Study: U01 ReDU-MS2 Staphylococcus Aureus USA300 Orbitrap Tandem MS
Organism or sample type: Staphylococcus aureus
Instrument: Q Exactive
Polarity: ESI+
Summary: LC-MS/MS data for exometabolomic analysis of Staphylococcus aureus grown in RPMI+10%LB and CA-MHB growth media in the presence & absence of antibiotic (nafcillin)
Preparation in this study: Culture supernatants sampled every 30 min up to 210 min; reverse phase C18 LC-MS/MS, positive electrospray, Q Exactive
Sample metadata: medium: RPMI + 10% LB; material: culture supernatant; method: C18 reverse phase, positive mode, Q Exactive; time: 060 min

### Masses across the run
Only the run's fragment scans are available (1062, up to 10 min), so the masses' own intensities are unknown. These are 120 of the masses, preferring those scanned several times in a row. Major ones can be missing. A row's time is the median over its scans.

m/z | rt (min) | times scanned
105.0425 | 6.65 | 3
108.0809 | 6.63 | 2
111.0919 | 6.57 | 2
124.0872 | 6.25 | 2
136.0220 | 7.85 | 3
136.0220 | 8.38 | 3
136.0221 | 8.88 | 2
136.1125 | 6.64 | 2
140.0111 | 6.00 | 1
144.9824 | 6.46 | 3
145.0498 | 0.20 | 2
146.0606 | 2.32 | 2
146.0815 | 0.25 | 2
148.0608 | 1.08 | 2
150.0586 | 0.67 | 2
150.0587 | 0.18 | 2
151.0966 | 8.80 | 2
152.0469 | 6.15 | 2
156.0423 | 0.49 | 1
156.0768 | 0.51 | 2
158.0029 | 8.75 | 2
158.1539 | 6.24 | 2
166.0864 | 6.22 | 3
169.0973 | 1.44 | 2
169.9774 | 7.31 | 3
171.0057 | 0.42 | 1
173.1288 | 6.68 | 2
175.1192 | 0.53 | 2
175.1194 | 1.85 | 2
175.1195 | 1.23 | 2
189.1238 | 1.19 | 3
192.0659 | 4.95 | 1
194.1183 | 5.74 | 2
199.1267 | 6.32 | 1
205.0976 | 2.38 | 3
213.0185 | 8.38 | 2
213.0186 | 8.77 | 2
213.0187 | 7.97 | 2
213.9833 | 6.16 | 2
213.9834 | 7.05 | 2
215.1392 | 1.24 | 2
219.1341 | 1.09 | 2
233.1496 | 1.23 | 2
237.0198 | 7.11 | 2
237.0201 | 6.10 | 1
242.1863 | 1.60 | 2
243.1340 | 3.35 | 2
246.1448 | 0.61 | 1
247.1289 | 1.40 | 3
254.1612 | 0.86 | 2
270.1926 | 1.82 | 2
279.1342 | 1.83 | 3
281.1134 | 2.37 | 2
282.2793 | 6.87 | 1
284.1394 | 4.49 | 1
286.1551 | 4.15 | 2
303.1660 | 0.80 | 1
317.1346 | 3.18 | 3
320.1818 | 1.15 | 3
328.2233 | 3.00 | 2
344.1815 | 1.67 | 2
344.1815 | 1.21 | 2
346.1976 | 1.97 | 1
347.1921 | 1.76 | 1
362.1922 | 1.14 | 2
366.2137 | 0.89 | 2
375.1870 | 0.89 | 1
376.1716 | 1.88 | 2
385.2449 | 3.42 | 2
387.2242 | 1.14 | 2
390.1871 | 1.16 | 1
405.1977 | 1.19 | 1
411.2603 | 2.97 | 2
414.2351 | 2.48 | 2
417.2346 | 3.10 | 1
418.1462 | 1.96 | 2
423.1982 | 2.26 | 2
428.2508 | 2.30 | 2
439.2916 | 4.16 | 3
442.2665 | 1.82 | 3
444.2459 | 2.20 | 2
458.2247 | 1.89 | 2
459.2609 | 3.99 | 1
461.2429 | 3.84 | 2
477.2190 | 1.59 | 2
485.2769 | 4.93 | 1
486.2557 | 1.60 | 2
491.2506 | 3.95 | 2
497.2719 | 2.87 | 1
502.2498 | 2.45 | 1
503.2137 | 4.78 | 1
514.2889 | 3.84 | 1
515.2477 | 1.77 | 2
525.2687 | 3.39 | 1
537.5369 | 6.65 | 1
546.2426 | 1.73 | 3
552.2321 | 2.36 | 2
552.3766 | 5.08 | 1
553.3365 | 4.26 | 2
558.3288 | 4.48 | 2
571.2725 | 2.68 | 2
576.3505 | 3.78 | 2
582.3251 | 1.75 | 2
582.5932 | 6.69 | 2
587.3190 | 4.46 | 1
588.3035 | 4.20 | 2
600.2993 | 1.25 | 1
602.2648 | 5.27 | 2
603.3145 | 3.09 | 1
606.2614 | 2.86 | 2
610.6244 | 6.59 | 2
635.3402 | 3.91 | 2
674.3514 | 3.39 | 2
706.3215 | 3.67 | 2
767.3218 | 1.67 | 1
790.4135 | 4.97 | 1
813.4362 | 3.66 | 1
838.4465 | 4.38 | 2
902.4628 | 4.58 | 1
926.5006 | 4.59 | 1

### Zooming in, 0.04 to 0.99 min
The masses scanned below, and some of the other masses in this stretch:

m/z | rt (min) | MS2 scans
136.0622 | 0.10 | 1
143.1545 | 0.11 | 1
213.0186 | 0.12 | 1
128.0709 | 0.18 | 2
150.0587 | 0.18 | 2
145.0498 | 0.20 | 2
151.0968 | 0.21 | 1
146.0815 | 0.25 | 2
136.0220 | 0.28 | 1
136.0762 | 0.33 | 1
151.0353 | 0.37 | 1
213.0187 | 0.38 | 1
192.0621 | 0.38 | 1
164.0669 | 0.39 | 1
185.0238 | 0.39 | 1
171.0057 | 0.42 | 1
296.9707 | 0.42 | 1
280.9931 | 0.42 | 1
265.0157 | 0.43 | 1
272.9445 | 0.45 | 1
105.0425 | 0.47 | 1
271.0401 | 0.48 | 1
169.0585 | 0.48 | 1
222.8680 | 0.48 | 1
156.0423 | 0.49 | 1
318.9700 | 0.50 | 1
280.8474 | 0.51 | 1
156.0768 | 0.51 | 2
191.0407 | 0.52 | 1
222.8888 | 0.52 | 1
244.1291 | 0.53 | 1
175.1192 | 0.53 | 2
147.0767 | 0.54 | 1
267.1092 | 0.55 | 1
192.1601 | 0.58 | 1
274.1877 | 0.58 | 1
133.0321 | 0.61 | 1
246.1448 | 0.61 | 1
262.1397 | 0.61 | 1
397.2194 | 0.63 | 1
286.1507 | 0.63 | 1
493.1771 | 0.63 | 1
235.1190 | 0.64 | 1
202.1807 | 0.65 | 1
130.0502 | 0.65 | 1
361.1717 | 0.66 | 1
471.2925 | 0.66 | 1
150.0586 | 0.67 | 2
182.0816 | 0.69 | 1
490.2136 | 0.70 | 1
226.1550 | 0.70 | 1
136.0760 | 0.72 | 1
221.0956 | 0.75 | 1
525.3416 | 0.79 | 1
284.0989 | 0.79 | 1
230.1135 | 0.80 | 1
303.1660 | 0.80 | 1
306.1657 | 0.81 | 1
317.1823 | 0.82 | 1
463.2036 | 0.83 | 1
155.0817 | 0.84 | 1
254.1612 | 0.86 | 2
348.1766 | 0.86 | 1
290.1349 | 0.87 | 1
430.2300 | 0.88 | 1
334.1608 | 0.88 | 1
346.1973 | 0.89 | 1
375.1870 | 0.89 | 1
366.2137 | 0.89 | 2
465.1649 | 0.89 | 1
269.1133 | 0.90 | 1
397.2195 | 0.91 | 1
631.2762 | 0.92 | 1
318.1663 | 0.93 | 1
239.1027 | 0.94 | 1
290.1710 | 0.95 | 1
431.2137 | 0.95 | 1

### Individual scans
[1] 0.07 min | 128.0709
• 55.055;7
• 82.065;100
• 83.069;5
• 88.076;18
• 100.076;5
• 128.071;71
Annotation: Likely formula C6H9NO2 ([M+H]+, ion C6H10NO2+). Class: Carboxylic acids and derivatives.
Peaks:
55.055 C4H7+ (loss of C2H3NO2)
82.065 C5H8N+ (loss of CH2O2)
100.076 C5H10NO+ (loss of CO)
128.071 C6H10NO2+ precursor
Ranked candidates for C6H9NO2 [M+H]+:
2,3,4,5-tetrahydropyridine-2-carboxylic acid, O=C(O)C1CCCC=N1 (0.07)
4-methyl-2,3-dihydro-1H-pyrrole-2-carboxylic acid, CC1=CNC(C(=O)O)C1 (0.06)
not listed (0.87)

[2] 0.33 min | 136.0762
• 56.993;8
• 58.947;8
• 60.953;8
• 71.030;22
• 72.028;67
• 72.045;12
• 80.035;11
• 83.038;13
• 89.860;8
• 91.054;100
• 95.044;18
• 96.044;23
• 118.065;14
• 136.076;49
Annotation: The ion is C8H10NO+.
Peaks:
72.045 C3H6NO+ (loss of C5H4)
91.054 C7H7+ (loss of CH3NO)
96.044 C5H6NO+ (loss of C3H4)
118.065 C8H8N+ (loss of H2O)
136.076 C8H10NO+ precursor

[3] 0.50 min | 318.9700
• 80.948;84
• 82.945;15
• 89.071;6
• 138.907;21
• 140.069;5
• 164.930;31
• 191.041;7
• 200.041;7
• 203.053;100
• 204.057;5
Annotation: Mass differences fit C6H12O6 to 138.907. Fragments with one fitting formula: 89.071 C3H9N2O+.

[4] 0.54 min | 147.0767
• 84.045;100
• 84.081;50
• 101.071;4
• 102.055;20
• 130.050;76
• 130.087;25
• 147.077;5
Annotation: Glutamine, C5H10N2O3, [M+H]+, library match (level 2). SMILES NC(=O)CCC(N)C(=O)O. Compound class: Organic acids and derivatives / Carboxylic acids and derivatives.
Peaks:
84.045 C4H6NO+ (loss of CH5NO2)
101.071 C4H9N2O+ (loss of CH2O2)
102.055 C4H8NO2+ (loss of CH3NO)
130.050 C5H8NO3+ (loss of NH3)
147.077 C5H11N2O3+ precursor

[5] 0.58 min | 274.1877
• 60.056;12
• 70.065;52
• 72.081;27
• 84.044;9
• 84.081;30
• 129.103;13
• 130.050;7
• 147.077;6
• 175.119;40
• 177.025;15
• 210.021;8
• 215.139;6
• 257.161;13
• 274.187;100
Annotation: Likely formula C11H23N5O3 ([M+H]+, ion C11H24N5O3+). Class: Carboxylic acids and derivatives.
Peaks:
70.065 C4H8N+
72.081 C4H10N+
84.044 C4H6NO+
84.081 C5H10N+
129.103 C6H13N2O+
130.050 C5H8NO3+
147.077 C5H11N2O3+
175.119 C6H15N4O2+ (loss of C5H9NO)
215.139 C10H19N2O3+ (loss of CH5N3)
257.161 C11H21N4O3+ (loss of NH3)
274.187 C11H24N5O3+ precursor
Ranked candidates for C11H23N5O3 [M+H]+:
Arg-Val, CC(C)C(NC(=O)C(N)CCCNC(=N)N)C(=O)O (0.06)
Valylarginine, CC(C)C(N)C(=O)NC(CCCNC(=N)N)C(=O)O (0.04)
not listed (0.90)

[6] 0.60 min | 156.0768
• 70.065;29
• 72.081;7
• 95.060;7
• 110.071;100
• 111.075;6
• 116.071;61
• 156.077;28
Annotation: The ion is C6H10N3O2+. Class: Carboxylic acids and derivatives.
Peaks:
70.065 C4H8N+ (loss of C2H2N2O2)
72.081 C4H10N+ (loss of C2N2O2)
95.060 C5H7N2+ (loss of CH3NO2)
110.071 C5H8N3+ (loss of CH2O2)
116.071 C5H10NO2+ (loss of CN2)
156.077 C6H10N3O2+ precursor

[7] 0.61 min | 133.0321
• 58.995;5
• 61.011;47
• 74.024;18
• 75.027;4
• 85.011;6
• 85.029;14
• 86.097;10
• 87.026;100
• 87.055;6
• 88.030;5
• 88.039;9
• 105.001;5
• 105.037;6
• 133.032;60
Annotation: Likely formula C5H8O2S ([M+H]+, ion C5H9O2S+).
Peaks:
58.995 C2H3S+ (loss of C3H6O2)
61.011 C2H5S+ (loss of C3H4O2)
85.011 C4H5S+ (loss of CH4O2)
85.029 C4H5O2+ (loss of CH4S)
87.026 C4H7S+ (loss of CH2O2)
105.001 C3H5O2S+ (loss of C2H4)
105.037 C4H9OS+ (loss of CO)
133.032 C5H9O2S+ precursor
Ranked candidates for C5H8O2S [M+H]+:
3-methylsulfanyloxolan-2-one, CSC1CCOC1=O (0.42)
not listed (0.58)

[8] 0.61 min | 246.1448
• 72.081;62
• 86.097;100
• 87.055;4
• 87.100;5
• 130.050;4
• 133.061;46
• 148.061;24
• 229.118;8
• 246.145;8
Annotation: Likely formula C10H19N3O4 ([M+H]+, ion C10H20N3O4+). Class: Carboxylic acids and derivatives.
Peaks:
72.081 C4H10N+
86.097 C5H12N+
87.055 C3H7N2O+
130.050 C5H8NO3+
133.061 C4H9N2O3+
148.061 C5H10NO4+ (loss of C5H10N2)
229.118 C10H17N2O4+ (loss of NH3)
246.145 C10H20N3O4+ precursor

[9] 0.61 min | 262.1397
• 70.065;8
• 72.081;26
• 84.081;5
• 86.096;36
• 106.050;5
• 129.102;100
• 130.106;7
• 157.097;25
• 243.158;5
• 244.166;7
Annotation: Likely formula C10H19N3O5 ([M+H]+, ion C10H20N3O5+).
Peaks:
70.065 C4H8N+
72.081 C4H10N+
84.081 C5H10N+
86.096 C5H12N+
106.050 C3H8NO3+
129.102 C6H13N2O+
157.097 C7H13N2O2+

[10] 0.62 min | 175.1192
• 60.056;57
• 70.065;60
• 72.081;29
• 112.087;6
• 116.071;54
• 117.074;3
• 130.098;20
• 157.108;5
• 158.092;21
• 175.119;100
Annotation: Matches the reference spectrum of Arginine. Formula C6H14N4O2, ion [M+H]+, structure N=C(N)NCCCC(N)C(=O)O. Isomers are not excluded. Belongs to Organic acids and derivatives / Carboxylic acids and derivatives.
Peaks:
70.065 C4H8N+
72.081 C4H10N+
112.087 C5H10N3+ (loss of CH5NO2)
116.071 C5H10NO2+ (loss of CH5N3)
130.098 C5H12N3O+ (loss of CH3NO)
157.108 C6H13N4O+ (loss of H2O)
158.092 C6H12N3O2+ (loss of NH3)
175.119 C6H15N4O2+ precursor

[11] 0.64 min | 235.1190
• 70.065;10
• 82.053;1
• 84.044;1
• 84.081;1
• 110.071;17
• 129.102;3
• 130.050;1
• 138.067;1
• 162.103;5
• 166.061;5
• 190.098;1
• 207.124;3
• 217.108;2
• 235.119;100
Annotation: C11H14N4O2, seen as [M+H]+. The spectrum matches Cyclo(his-pro), O=C1NC(Cc2cnc[nH]2)C(=O)N2CCCC12 (MSI level 2). Compound class: Organic acids and derivatives / Carboxylic acids and derivatives.
Peaks:
70.065 C4H8N+
110.071 C5H8N3+
138.067 C6H8N3O+ (loss of C5H7NO)
162.103 C9H12N3+ (loss of C2H3NO2)
166.061 C7H8N3O2+ (loss of C4H7N)
190.098 C10H12N3O+ (loss of CH3NO)
207.124 C10H15N4O+ (loss of CO)
217.108 C11H13N4O+ (loss of H2O)
235.119 C11H15N4O2+ precursor

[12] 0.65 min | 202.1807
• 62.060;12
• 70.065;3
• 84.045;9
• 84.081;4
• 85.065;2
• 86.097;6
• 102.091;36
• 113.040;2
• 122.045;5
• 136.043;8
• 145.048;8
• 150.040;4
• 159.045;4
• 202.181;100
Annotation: Tentatively 4-Hydroxy-1-(2-hydroxyethyl)-2,2,6,6-tetramethylpiperidine, CC1(C)CC(O)CC(C)(C)N1CCO or a related isomer (C11H23NO2, [M+H]+).
Peaks:
62.060 C2H8NO+
70.065 C4H8N+
84.045 C4H6NO+
84.081 C5H10N+
85.065 C5H9O+
86.097 C5H12N+
102.091 C5H12NO+
202.181 C11H24NO2+ precursor
Ranked candidates for C11H23NO2 [M+H]+:
4-Hydroxy-1-(2-hydroxyethyl)-2,2,6,6-tetramethylpiperidine, CC1(C)CC(O)CC(C)(C)N1CCO (0.30)
1-hydroxy-2,2,6-trimethyl-6-propylpiperidin-4-ol, CCCC1(C)CC(O)CC(C)(C)N1O (0.06)
1-(2-hydroxyethyl)-2,2,5,5-tetramethylpiperidin-4-ol, CC1(C)CN(CCO)C(C)(C)CC1O (0.05)
not listed (0.59)

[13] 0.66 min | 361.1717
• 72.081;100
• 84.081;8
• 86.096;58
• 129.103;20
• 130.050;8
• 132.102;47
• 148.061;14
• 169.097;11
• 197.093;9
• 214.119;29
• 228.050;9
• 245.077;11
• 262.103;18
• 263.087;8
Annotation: Likely formula C14H24N4O7 ([M+H]+, ion C14H25N4O7+).
Peaks:
72.081 C4H10N+
84.081 C5H10N+
86.096 C5H12N+
129.103 C6H13N2O+
130.050 C5H8NO3+
132.102 C6H14NO2+
148.061 C5H10NO4+
169.097 C8H13N2O2+
197.093 C9H13N2O3+
214.119 C9H16N3O3+
228.050 C9H10NO6+
245.077 C9H13N2O6+
262.103 C9H16N3O6+ (loss of C5H9NO)
263.087 C9H15N2O7+ (loss of C5H10N2)
Ranked candidates for C14H24N4O7 [M+H]+:
Val-Asn-Glu, CC(C)C(N)C(=O)NC(CC(N)=O)C(=O)NC(CCC(=O)O)C(=O)O (0.45)
Val-Glu-Asn, CC(C)C(N)C(=O)NC(CCC(=O)O)C(=O)NC(CC(N)=O)C(=O)O (0.07)
not listed (0.48)

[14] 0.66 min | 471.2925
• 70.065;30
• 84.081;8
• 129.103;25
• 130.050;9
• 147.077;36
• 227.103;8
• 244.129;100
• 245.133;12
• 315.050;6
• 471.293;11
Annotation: Likely formula C21H38N6O6 ([M+H]+, ion C21H39N6O6+). Class: Carboxylic acids and derivatives.
Peaks:
70.065 C4H8N+
84.081 C5H10N+
129.103 C6H13N2O+
130.050 C5H8NO3+
147.077 C5H11N2O3+
227.103 C10H15N2O4+
244.129 C10H18N3O4+
471.293 C21H39N6O6+ precursor
Ranked candidates for C21H38N6O6 [M+H]+:
CC(C)C(NC(=O)C(N)CCCCN)C(=O)N1CCCC1C(=O)NC(CCC(N)=O)C(=O)O (in silico) (0.20)
not listed (0.80)

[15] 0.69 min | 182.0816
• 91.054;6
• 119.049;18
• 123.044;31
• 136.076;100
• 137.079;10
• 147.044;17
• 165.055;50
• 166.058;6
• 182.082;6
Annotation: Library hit: Tyrosine; C9H11NO3; [M+H]+; NC(Cc1ccc(O)cc1)C(=O)O. A positional isomer or stereoisomer could give the same spectrum. (Organic acids and derivatives > Carboxylic acids and derivatives).
Peaks:
91.054 C7H7+ (loss of C2H5NO3)
119.049 C8H7O+ (loss of CH5NO2)
123.044 C7H7O2+ (loss of C2H5NO)
136.076 C8H10NO+ (loss of CH2O2)
147.044 C9H7O2+ (loss of H2O + NH3)
165.055 C9H9O3+ (loss of NH3)
182.082 C9H12NO3+ precursor

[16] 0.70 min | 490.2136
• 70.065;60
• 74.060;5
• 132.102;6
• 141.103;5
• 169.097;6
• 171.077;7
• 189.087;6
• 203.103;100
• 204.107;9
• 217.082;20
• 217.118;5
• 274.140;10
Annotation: Likely formula C19H31N5O10 ([M+H]+, ion C19H32N5O10+). Class: Polypeptides.
Peaks:
70.065 C4H8N+
74.060 C3H8NO+
132.102 C6H14NO2+
141.103 C7H13N2O+
169.097 C8H13N2O2+
171.077 C7H11N2O3+
189.087 C7H13N2O4+
203.103 C8H15N2O4+
217.082 C8H13N2O5+
217.118 C9H17N2O4+
274.140 C11H20N3O5+

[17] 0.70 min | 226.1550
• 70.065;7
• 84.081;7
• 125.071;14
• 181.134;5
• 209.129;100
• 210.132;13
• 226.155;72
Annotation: Likely formula C11H19N3O2 ([M+H]+, ion C11H20N3O2+). Class: Carboxylic acids and derivatives.
Peaks:
70.065 C4H8N+
84.081 C5H10N+
125.071 C6H9N2O+
181.134 C10H17N2O+ (loss of CH3NO)
209.129 C11H17N2O2+ (loss of NH3)
226.155 C11H20N3O2+ precursor
Ranked candidates for C11H19N3O2 [M+H]+:
NCCCCC1NC(=O)C2CCCN2C1=O (0.40)
not listed (0.60)

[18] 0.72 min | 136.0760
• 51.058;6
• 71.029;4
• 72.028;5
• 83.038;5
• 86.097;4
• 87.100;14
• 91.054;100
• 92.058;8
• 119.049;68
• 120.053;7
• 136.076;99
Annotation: The ion is C8H10NO+. May be an in-source fragment.
Peaks:
91.054 C7H7+ (loss of CH3NO)
119.049 C8H7O+ (loss of NH3)
136.076 C8H10NO+ precursor

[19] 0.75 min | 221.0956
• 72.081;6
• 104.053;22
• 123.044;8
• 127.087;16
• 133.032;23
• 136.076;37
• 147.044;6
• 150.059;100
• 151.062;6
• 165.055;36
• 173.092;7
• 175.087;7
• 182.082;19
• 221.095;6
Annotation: Likely formula C8H16N2O3S ([M+H]+, ion C8H17N2O3S+). Class: Carboxylic acids and derivatives.
Peaks:
72.081 C4H10N+
104.053 C4H10NS+
123.044 C7H7O2+
127.087 C6H11N2O+ (loss of C2H6O2S)
133.032 C5H9O2S+ (loss of C3H8N2O)
136.076 C8H10NO+
150.059 C5H12NO2S+ (loss of C3H5NO)
173.092 C7H13N2O3+ (loss of CH4S)
221.095 C8H17N2O3S+ precursor
Ranked candidates for C8H16N2O3S [M+H]+:
Alanyl-methionine, CSCCC(NC(=O)C(C)N)C(=O)O (0.44)
not listed (0.56)

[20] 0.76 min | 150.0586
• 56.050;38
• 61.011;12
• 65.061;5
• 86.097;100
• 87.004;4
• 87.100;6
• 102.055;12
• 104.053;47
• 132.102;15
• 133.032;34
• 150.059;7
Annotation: The ion is C5H12NO2S+. Class: Carboxylic acids and derivatives. May be an in-source fragment.
Peaks:
56.050 C3H6N+ (loss of C2H6O2S)
61.011 C2H5S+ (loss of C3H7NO2)
86.097 C5H12N+ (loss of O2S)
102.055 C4H8NO2+ (loss of CH4S)
104.053 C4H10NS+ (loss of CH2O2)
133.032 C5H9O2S+ (loss of NH3)
150.059 C5H12NO2S+ precursor

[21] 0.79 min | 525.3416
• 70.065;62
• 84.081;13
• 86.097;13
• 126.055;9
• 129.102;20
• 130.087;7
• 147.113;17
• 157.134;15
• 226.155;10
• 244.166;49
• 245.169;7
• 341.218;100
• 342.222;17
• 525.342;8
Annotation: Likely formula C25H44N6O6 ([M+H]+, ion C25H45N6O6+). Class: Polypeptides.
Peaks:
70.065 C4H8N+
84.081 C5H10N+
86.097 C5H12N+
126.055 C6H8NO2+
129.102 C6H13N2O+
130.087 C6H12NO2+
147.113 C6H15N2O2+
157.134 C8H17N2O+
226.155 C11H20N3O2+
244.166 C11H22N3O3+
341.218 C16H29N4O4+
525.342 C25H45N6O6+ precursor
Ranked candidates for C25H44N6O6 [M+H]+:
CCC(C)C(NC(=O)C(C)N)C(=O)N1CCCC1C(=O)N1CCCC1C(=O)NC(CCCCN)C(=O)O (in silico) (0.15)
CC(C)CC(NC(=O)C(C)N)C(=O)N1CCCC1C(=O)N1CCCC1C(=O)NC(CCCCN)C(=O)O (in silico) (0.09)
not listed (0.76)

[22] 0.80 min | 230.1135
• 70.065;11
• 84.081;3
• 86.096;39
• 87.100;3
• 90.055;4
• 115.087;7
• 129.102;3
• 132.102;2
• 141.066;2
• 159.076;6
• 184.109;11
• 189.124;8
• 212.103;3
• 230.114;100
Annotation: The ion is C9H16N3O4+.
Peaks:
70.065 C4H8N+
84.081 C5H10N+
86.096 C5H12N+
90.055 C3H8NO2+
115.087 C5H11N2O+
129.102 C6H13N2O+
132.102 C6H14NO2+ (loss of C3H2N2O2)
141.066 C6H9N2O2+ (loss of C3H7NO2)
159.076 C6H11N2O3+ (loss of C3H5NO)
184.109 C8H14N3O2+ (loss of CH2O2)
212.103 C9H14N3O3+ (loss of H2O)
230.114 C9H16N3O4+ precursor

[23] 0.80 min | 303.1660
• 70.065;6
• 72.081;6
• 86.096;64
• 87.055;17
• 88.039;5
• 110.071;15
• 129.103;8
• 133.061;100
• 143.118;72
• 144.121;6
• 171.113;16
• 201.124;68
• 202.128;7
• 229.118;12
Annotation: Likely formula C12H22N4O5 ([M+H]+, ion C12H23N4O5+). Class: Polypeptides.
Peaks:
70.065 C4H8N+
72.081 C4H10N+
86.096 C5H12N+
87.055 C3H7N2O+
88.039 C3H6NO2+
110.071 C5H8N3+
129.103 C6H13N2O+
133.061 C4H9N2O3+
143.118 C7H15N2O+
171.113 C8H15N2O2+
201.124 C9H17N2O3+
229.118 C10H17N2O4+ (loss of C2H6N2O)

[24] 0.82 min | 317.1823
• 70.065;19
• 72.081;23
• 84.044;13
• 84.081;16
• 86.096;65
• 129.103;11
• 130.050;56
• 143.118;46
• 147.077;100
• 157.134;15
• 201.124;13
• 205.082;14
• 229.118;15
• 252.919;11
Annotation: Likely formula C13H24N4O5 ([M+H]+, ion C13H25N4O5+).
Peaks:
70.065 C4H8N+
72.081 C4H10N+
84.044 C4H6NO+
84.081 C5H10N+
86.096 C5H12N+
129.103 C6H13N2O+
130.050 C5H8NO3+
143.118 C7H15N2O+
147.077 C5H11N2O3+
157.134 C8H17N2O+
201.124 C9H17N2O3+
205.082 C7H13N2O5+
229.118 C10H17N2O4+ (loss of C3H8N2O)
Ranked candidates for C13H24N4O5 [M+H]+:
Gly-Leu-Gln, CC(C)CC(NC(=O)CN)C(=O)NC(CCC(N)=O)C(=O)O (0.16)
Gly-Ile-Gln, CCC(C)C(NC(=O)CN)C(=O)NC(CCC(N)=O)C(=O)O (0.12)
not listed (0.72)

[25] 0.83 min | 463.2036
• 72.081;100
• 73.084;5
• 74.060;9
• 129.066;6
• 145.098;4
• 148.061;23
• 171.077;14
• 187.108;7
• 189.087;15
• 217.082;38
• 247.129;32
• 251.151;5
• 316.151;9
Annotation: Likely formula C18H30N4O10 ([M+H]+, ion C18H31N4O10+). Class: Polypeptides.
Peaks:
72.081 C4H10N+
74.060 C3H8NO+
129.066 C5H9N2O2+
145.098 C6H13N2O2+
148.061 C5H10NO4+
171.077 C7H11N2O3+
187.108 C8H15N2O3+
189.087 C7H13N2O4+
217.082 C8H13N2O5+
247.129 C10H19N2O5+
251.151 C12H19N4O2+
316.151 C13H22N3O6+
Ranked candidates for C18H30N4O10 [M+H]+:
CC(C)C(NC(=O)C(CC(=O)O)NC(=O)C(N)C(C)O)C(=O)NC(CCC(=O)O)C(=O)O (in silico) (0.21)
not listed (0.79)

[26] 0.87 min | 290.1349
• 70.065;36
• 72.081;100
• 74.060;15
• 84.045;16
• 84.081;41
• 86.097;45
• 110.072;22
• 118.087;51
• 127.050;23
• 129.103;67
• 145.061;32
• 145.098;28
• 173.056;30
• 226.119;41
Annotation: Likely formula C11H19N3O6 ([M+H]+, ion C11H20N3O6+).
Peaks:
70.065 C4H8N+
72.081 C4H10N+
74.060 C3H8NO+
84.045 C4H6NO+
84.081 C5H10N+
86.097 C5H12N+
110.072 C5H8N3+
118.087 C5H12NO2+
127.050 C5H7N2O2+
129.103 C6H13N2O+
145.061 C5H9N2O3+
145.098 C6H13N2O2+
173.056 C6H9N2O4+
226.119 C10H16N3O3+ (loss of CH2O2 + H2O)
Ranked candidates for C11H19N3O6 [M+H]+:
Asp-Gly-Val, CC(C)C(NC(=O)CNC(=O)C(N)CC(=O)O)C(=O)O (0.14)
CC(C)C(NC(=O)CNC(=O)CC(N)C(=O)O)C(=O)O (in silico) (0.04)
not listed (0.82)

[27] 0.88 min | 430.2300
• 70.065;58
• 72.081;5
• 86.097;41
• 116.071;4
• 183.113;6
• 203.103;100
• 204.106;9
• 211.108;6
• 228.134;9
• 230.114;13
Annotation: Likely formula C18H31N5O7 ([M+H]+, ion C18H32N5O7+). Class: Polypeptides.
Peaks:
70.065 C4H8N+
72.081 C4H10N+
86.097 C5H12N+
116.071 C5H10NO2+
183.113 C9H15N2O2+
203.103 C8H15N2O4+
211.108 C10H15N2O3+
228.134 C10H18N3O3+
230.114 C9H16N3O4+
Ranked candidates for C18H31N5O7 [M+H]+:
CCC(C)C(N)C(=O)NC(CC(N)=O)C(=O)N1CCCC1C(=O)NC(CO)C(=O)O (in silico) (0.14)
not listed (0.86)

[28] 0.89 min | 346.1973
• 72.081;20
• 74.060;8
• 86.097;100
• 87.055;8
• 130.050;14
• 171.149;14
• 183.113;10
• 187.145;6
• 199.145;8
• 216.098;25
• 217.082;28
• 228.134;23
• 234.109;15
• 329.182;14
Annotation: Likely formula C15H27N3O6 ([M+H]+, ion C15H28N3O6+).
Peaks:
72.081 C4H10N+
74.060 C3H8NO+
86.097 C5H12N+
87.055 C3H7N2O+
130.050 C5H8NO3+
171.149 C9H19N2O+
183.113 C9H15N2O2+
187.145 C9H19N2O2+
199.145 C10H19N2O2+
216.098 C8H14N3O4+
217.082 C8H13N2O5+
228.134 C10H18N3O3+
234.109 C8H16N3O5+

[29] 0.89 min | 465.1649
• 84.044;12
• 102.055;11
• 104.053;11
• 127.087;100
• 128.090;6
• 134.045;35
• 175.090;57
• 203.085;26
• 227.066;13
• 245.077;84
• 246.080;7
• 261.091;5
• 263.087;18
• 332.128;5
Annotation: Likely formula C17H28N4O9S ([M+H]+, ion C17H29N4O9S+). Class: Polypeptides.
Peaks:
84.044 C4H6NO+
102.055 C4H8NO2+
104.053 C4H10NS+
127.087 C6H11N2O+
134.045 C4H8NO4+
175.090 C7H15N2OS+
227.066 C9H11N2O5+
245.077 C9H13N2O6+
261.091 C10H17N2O4S+
263.087 C9H15N2O7+
332.128 C13H22N3O5S+
Ranked candidates for C17H28N4O9S [M+H]+:
CSCCC(NC(=O)C(C)N)C(=O)NC(CCC(=O)O)C(=O)NC(CC(=O)O)C(=O)O (in silico) (0.22)
not listed (0.78)

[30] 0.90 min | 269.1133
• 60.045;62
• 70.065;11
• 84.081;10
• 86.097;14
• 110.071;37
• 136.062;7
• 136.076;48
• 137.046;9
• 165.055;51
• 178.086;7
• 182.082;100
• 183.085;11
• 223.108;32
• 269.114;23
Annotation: Level 3: C12H16N2O5 | [M+H]+ | Ser-Tyr or isomer | C(=O)(NC(Cc1ccc(O)cc1)C(=O)O)C(N)CO. Class: Organic acids and derivatives / Carboxylic acids and derivatives.
Peaks:
60.045 C2H6NO+
136.076 C8H10NO+
165.055 C9H9O3+
178.086 C10H12NO2+ (loss of C2H5NO3)
182.082 C9H12NO3+ (loss of C3H5NO2)
223.108 C11H15N2O3+ (loss of CH2O2)
269.114 C12H17N2O5+ precursor

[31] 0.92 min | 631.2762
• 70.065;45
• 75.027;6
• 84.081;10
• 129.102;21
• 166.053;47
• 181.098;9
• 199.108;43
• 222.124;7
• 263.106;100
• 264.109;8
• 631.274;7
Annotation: The ion is C26H43N6O10S+.
Peaks:
70.065 C4H8N+
75.027 C3H7S+
84.081 C5H10N+
129.102 C6H13N2O+
166.053 C5H12NO3S+
181.098 C9H13N2O2+
199.108 C9H15N2O3+
222.124 C11H16N3O2+
263.106 C10H19N2O4S+
631.274 C26H43N6O10S+ precursor

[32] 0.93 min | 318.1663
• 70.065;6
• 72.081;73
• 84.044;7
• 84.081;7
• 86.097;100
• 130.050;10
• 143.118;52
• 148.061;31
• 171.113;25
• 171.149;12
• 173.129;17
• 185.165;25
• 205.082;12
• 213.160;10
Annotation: Likely formula C13H23N3O6 ([M+H]+, ion C13H24N3O6+).
Peaks:
70.065 C4H8N+
72.081 C4H10N+
84.044 C4H6NO+
84.081 C5H10N+
86.097 C5H12N+
130.050 C5H8NO3+
143.118 C7H15N2O+
148.061 C5H10NO4+
171.113 C8H15N2O2+
171.149 C9H19N2O+
173.129 C8H17N2O2+
185.165 C10H21N2O+
205.082 C7H13N2O5+
213.160 C11H21N2O2+
Ranked candidates for C13H23N3O6 [M+H]+:
Ala-Val-Glu, CC(N)C(=O)NC(C(=O)NC(CCC(=O)O)C(=O)O)C(C)C (0.09)
Val-Ala-Glu, CC(NC(=O)C(N)C(C)C)C(=O)NC(CCC(=O)O)C(=O)O (0.07)
Gly-Ile-Glu, CCC(C)C(NC(=O)CN)C(=O)NC(CCC(=O)O)C(=O)O (0.03)
not listed (0.81)

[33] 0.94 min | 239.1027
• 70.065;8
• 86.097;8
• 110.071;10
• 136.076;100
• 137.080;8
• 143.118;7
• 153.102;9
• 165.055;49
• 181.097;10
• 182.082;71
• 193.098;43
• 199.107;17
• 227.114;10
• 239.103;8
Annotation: Level 2: Gly-Tyr | C11H14N2O4 | [M+H]+ | NCC(=O)NC(Cc1ccc(O)cc1)C(=O)O. Class: Organic acids and derivatives / Carboxylic acids and derivatives.
Peaks:
70.065 C4H8N+
86.097 C5H12N+
136.076 C8H10NO+ tyrosine immonium
165.055 C9H9O3+ (loss of C2H6N2O)
182.082 C9H12NO3+ (loss of C2H3NO)
193.098 C10H13N2O2+ (loss of CH2O2)
239.103 C11H15N2O4+ precursor

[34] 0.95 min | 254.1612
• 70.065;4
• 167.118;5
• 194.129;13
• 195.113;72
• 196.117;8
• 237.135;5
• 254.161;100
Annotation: The ion is C11H20N5O2+. Class: Carboxylic acids and derivatives.
Peaks:
70.065 C4H8N+
167.118 C9H15N2O+ (loss of C2H5N3O)
194.129 C10H16N3O+ (loss of CH4N2O)
195.113 C10H15N2O2+ (loss of CH5N3)
237.135 C11H17N4O2+ (loss of NH3)
254.161 C11H20N5O2+ precursor

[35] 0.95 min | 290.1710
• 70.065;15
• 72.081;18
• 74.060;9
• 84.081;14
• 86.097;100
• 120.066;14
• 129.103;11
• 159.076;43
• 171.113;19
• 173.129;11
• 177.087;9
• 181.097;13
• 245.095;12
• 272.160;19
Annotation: Likely formula C12H23N3O5 ([M+H]+, ion C12H24N3O5+).
Peaks:
70.065 C4H8N+
72.081 C4H10N+
74.060 C3H8NO+
84.081 C5H10N+
86.097 C5H12N+
120.066 C4H10NO3+
129.103 C6H13N2O+
159.076 C6H11N2O3+
171.113 C8H15N2O2+
173.129 C8H17N2O2+
177.087 C6H13N2O4+
181.097 C9H13N2O2+
272.160 C12H22N3O4+ (loss of H2O)

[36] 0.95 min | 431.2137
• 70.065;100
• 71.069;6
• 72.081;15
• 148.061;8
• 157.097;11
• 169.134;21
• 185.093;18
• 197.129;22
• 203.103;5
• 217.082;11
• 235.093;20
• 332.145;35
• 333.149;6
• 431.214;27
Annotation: Likely formula C18H30N4O8 ([M+H]+, ion C18H31N4O8+). Class: Polypeptides.
Peaks:
70.065 C4H8N+
72.081 C4H10N+
148.061 C5H10NO4+
157.097 C7H13N2O2+
169.134 C9H17N2O+
185.093 C8H13N2O3+
197.129 C10H17N2O2+
203.103 C8H15N2O4+
217.082 C8H13N2O5+
235.093 C8H15N2O6+
332.145 C13H22N3O7+ (loss of C5H9NO)
431.214 C18H31N4O8+ precursor
Ranked candidates for C18H30N4O8 [M+H]+:
CC(C)C(N)C(=O)N1CCCC1C(=O)NC(CO)C(=O)NC(CCC(=O)O)C(=O)O (in silico) (0.20)
not listed (0.80)

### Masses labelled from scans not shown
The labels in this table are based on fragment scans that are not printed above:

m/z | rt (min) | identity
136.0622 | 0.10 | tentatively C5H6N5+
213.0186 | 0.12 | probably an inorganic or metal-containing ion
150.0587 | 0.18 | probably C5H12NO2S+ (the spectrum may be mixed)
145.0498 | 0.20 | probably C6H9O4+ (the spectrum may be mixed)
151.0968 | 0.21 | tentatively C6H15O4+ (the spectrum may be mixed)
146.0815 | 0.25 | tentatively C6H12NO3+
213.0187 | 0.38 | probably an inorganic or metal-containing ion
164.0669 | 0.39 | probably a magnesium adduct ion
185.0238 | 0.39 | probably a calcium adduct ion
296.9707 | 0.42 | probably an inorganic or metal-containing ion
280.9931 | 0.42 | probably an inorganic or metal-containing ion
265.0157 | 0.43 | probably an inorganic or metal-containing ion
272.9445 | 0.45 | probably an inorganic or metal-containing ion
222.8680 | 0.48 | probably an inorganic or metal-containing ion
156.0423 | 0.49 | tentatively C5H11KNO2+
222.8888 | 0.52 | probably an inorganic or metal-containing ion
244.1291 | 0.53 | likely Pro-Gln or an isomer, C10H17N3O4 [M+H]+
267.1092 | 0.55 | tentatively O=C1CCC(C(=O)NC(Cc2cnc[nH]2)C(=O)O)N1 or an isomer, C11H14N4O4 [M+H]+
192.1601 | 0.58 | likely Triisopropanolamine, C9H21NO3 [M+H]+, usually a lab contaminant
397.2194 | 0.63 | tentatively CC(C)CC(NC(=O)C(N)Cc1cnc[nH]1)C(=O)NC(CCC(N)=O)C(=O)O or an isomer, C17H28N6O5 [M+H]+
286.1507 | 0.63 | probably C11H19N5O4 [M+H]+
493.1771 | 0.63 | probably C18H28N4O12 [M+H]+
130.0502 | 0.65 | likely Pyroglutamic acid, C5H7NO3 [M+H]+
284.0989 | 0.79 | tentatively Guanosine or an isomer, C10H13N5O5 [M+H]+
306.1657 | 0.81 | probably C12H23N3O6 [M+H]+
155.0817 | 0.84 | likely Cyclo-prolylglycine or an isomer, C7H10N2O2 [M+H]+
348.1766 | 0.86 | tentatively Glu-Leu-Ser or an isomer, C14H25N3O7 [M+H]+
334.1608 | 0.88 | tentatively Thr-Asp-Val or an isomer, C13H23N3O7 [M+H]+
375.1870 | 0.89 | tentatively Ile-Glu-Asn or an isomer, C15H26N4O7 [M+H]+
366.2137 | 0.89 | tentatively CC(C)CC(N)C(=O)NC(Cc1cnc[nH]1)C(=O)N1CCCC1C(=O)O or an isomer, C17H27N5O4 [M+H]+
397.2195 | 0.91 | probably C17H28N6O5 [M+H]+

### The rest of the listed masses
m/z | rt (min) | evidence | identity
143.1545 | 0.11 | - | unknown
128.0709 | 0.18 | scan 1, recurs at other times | probably C6H9NO2 [M+H]+ (perhaps background, or a peak's tail)
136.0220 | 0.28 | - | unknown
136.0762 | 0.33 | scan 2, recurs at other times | C8H10NO+ (perhaps background, or a peak's tail)
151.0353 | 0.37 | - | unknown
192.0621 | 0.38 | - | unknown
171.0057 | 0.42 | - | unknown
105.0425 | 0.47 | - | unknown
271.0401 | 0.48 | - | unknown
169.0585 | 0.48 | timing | probably [M+Na]+ of the molecule that gives 147.0767 (putatively Glutamine)
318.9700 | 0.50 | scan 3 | unknown
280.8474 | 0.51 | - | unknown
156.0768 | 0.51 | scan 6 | C6H10N3O2+
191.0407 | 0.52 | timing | probably [M+2Na-H]+ of the molecule that gives 147.0767 (putatively Glutamine)
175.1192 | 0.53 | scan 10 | putatively Arginine, C6H14N4O2 [M+H]+
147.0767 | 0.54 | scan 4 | putatively Glutamine, C5H10N2O3 [M+H]+
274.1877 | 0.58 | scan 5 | probably C11H23N5O3 [M+H]+
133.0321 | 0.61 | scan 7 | probably C5H8O2S [M+H]+
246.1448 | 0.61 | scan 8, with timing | probably C10H19N3O4 [M+H]+, though it may just be [M+2Na-H]+ of the molecule that gives 202.1807 (C11H23NO2), usually a lab contaminant
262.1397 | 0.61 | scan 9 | probably C10H19N3O5 [M+H]+
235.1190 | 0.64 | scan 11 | putatively Cyclo(his-pro), C11H14N4O2 [M+H]+
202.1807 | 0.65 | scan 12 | tentatively 4-Hydroxy-1-(2-hydroxyethyl)-2,2,6,6-tetramethylpiperidine or an isomer, C11H23NO2 [M+H]+, usually a lab contaminant
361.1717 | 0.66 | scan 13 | probably C14H24N4O7 [M+H]+
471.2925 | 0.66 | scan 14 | probably C21H38N6O6 [M+H]+
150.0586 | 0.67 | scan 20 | C5H12NO2S+
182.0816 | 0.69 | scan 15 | putatively Tyrosine, C9H11NO3 [M+H]+
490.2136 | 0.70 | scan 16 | probably C19H31N5O10 [M+H]+
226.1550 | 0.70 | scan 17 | probably C11H19N3O2 [M+H]+
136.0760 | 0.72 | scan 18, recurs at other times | C8H10NO+ (perhaps background, or a peak's tail)
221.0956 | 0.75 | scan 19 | probably C8H16N2O3S [M+H]+
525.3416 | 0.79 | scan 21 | probably C25H44N6O6 [M+H]+
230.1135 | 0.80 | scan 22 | C9H16N3O4+
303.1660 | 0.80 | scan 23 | probably C12H22N4O5 [M+H]+
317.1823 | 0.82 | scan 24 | probably C13H24N4O5 [M+H]+
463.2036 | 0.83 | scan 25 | probably C18H30N4O10 [M+H]+
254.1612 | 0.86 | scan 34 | C11H20N5O2+
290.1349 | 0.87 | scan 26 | probably C11H19N3O6 [M+H]+
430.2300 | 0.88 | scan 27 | probably C18H31N5O7 [M+H]+
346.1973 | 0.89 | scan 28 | probably C15H27N3O6 [M+H]+
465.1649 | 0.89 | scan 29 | probably C17H28N4O9S [M+H]+
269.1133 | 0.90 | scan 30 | tentatively Ser-Tyr or an isomer, C12H16N2O5 [M+H]+
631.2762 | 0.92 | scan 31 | C26H43N6O10S+
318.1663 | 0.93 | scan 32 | probably C13H23N3O6 [M+H]+
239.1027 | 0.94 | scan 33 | putatively Gly-Tyr, C11H14N2O4 [M+H]+
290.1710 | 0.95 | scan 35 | probably C12H23N3O5 [M+H]+
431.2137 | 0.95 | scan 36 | probably C18H30N4O8 [M+H]+

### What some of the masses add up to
- At 0.54 min, 3 masses probably come from one molecule, putatively Glutamine (C5H10N2O3): 147.0767 [M+H]+, 169.0585 [M+Na]+ and 191.0407 [M+2Na-H]+.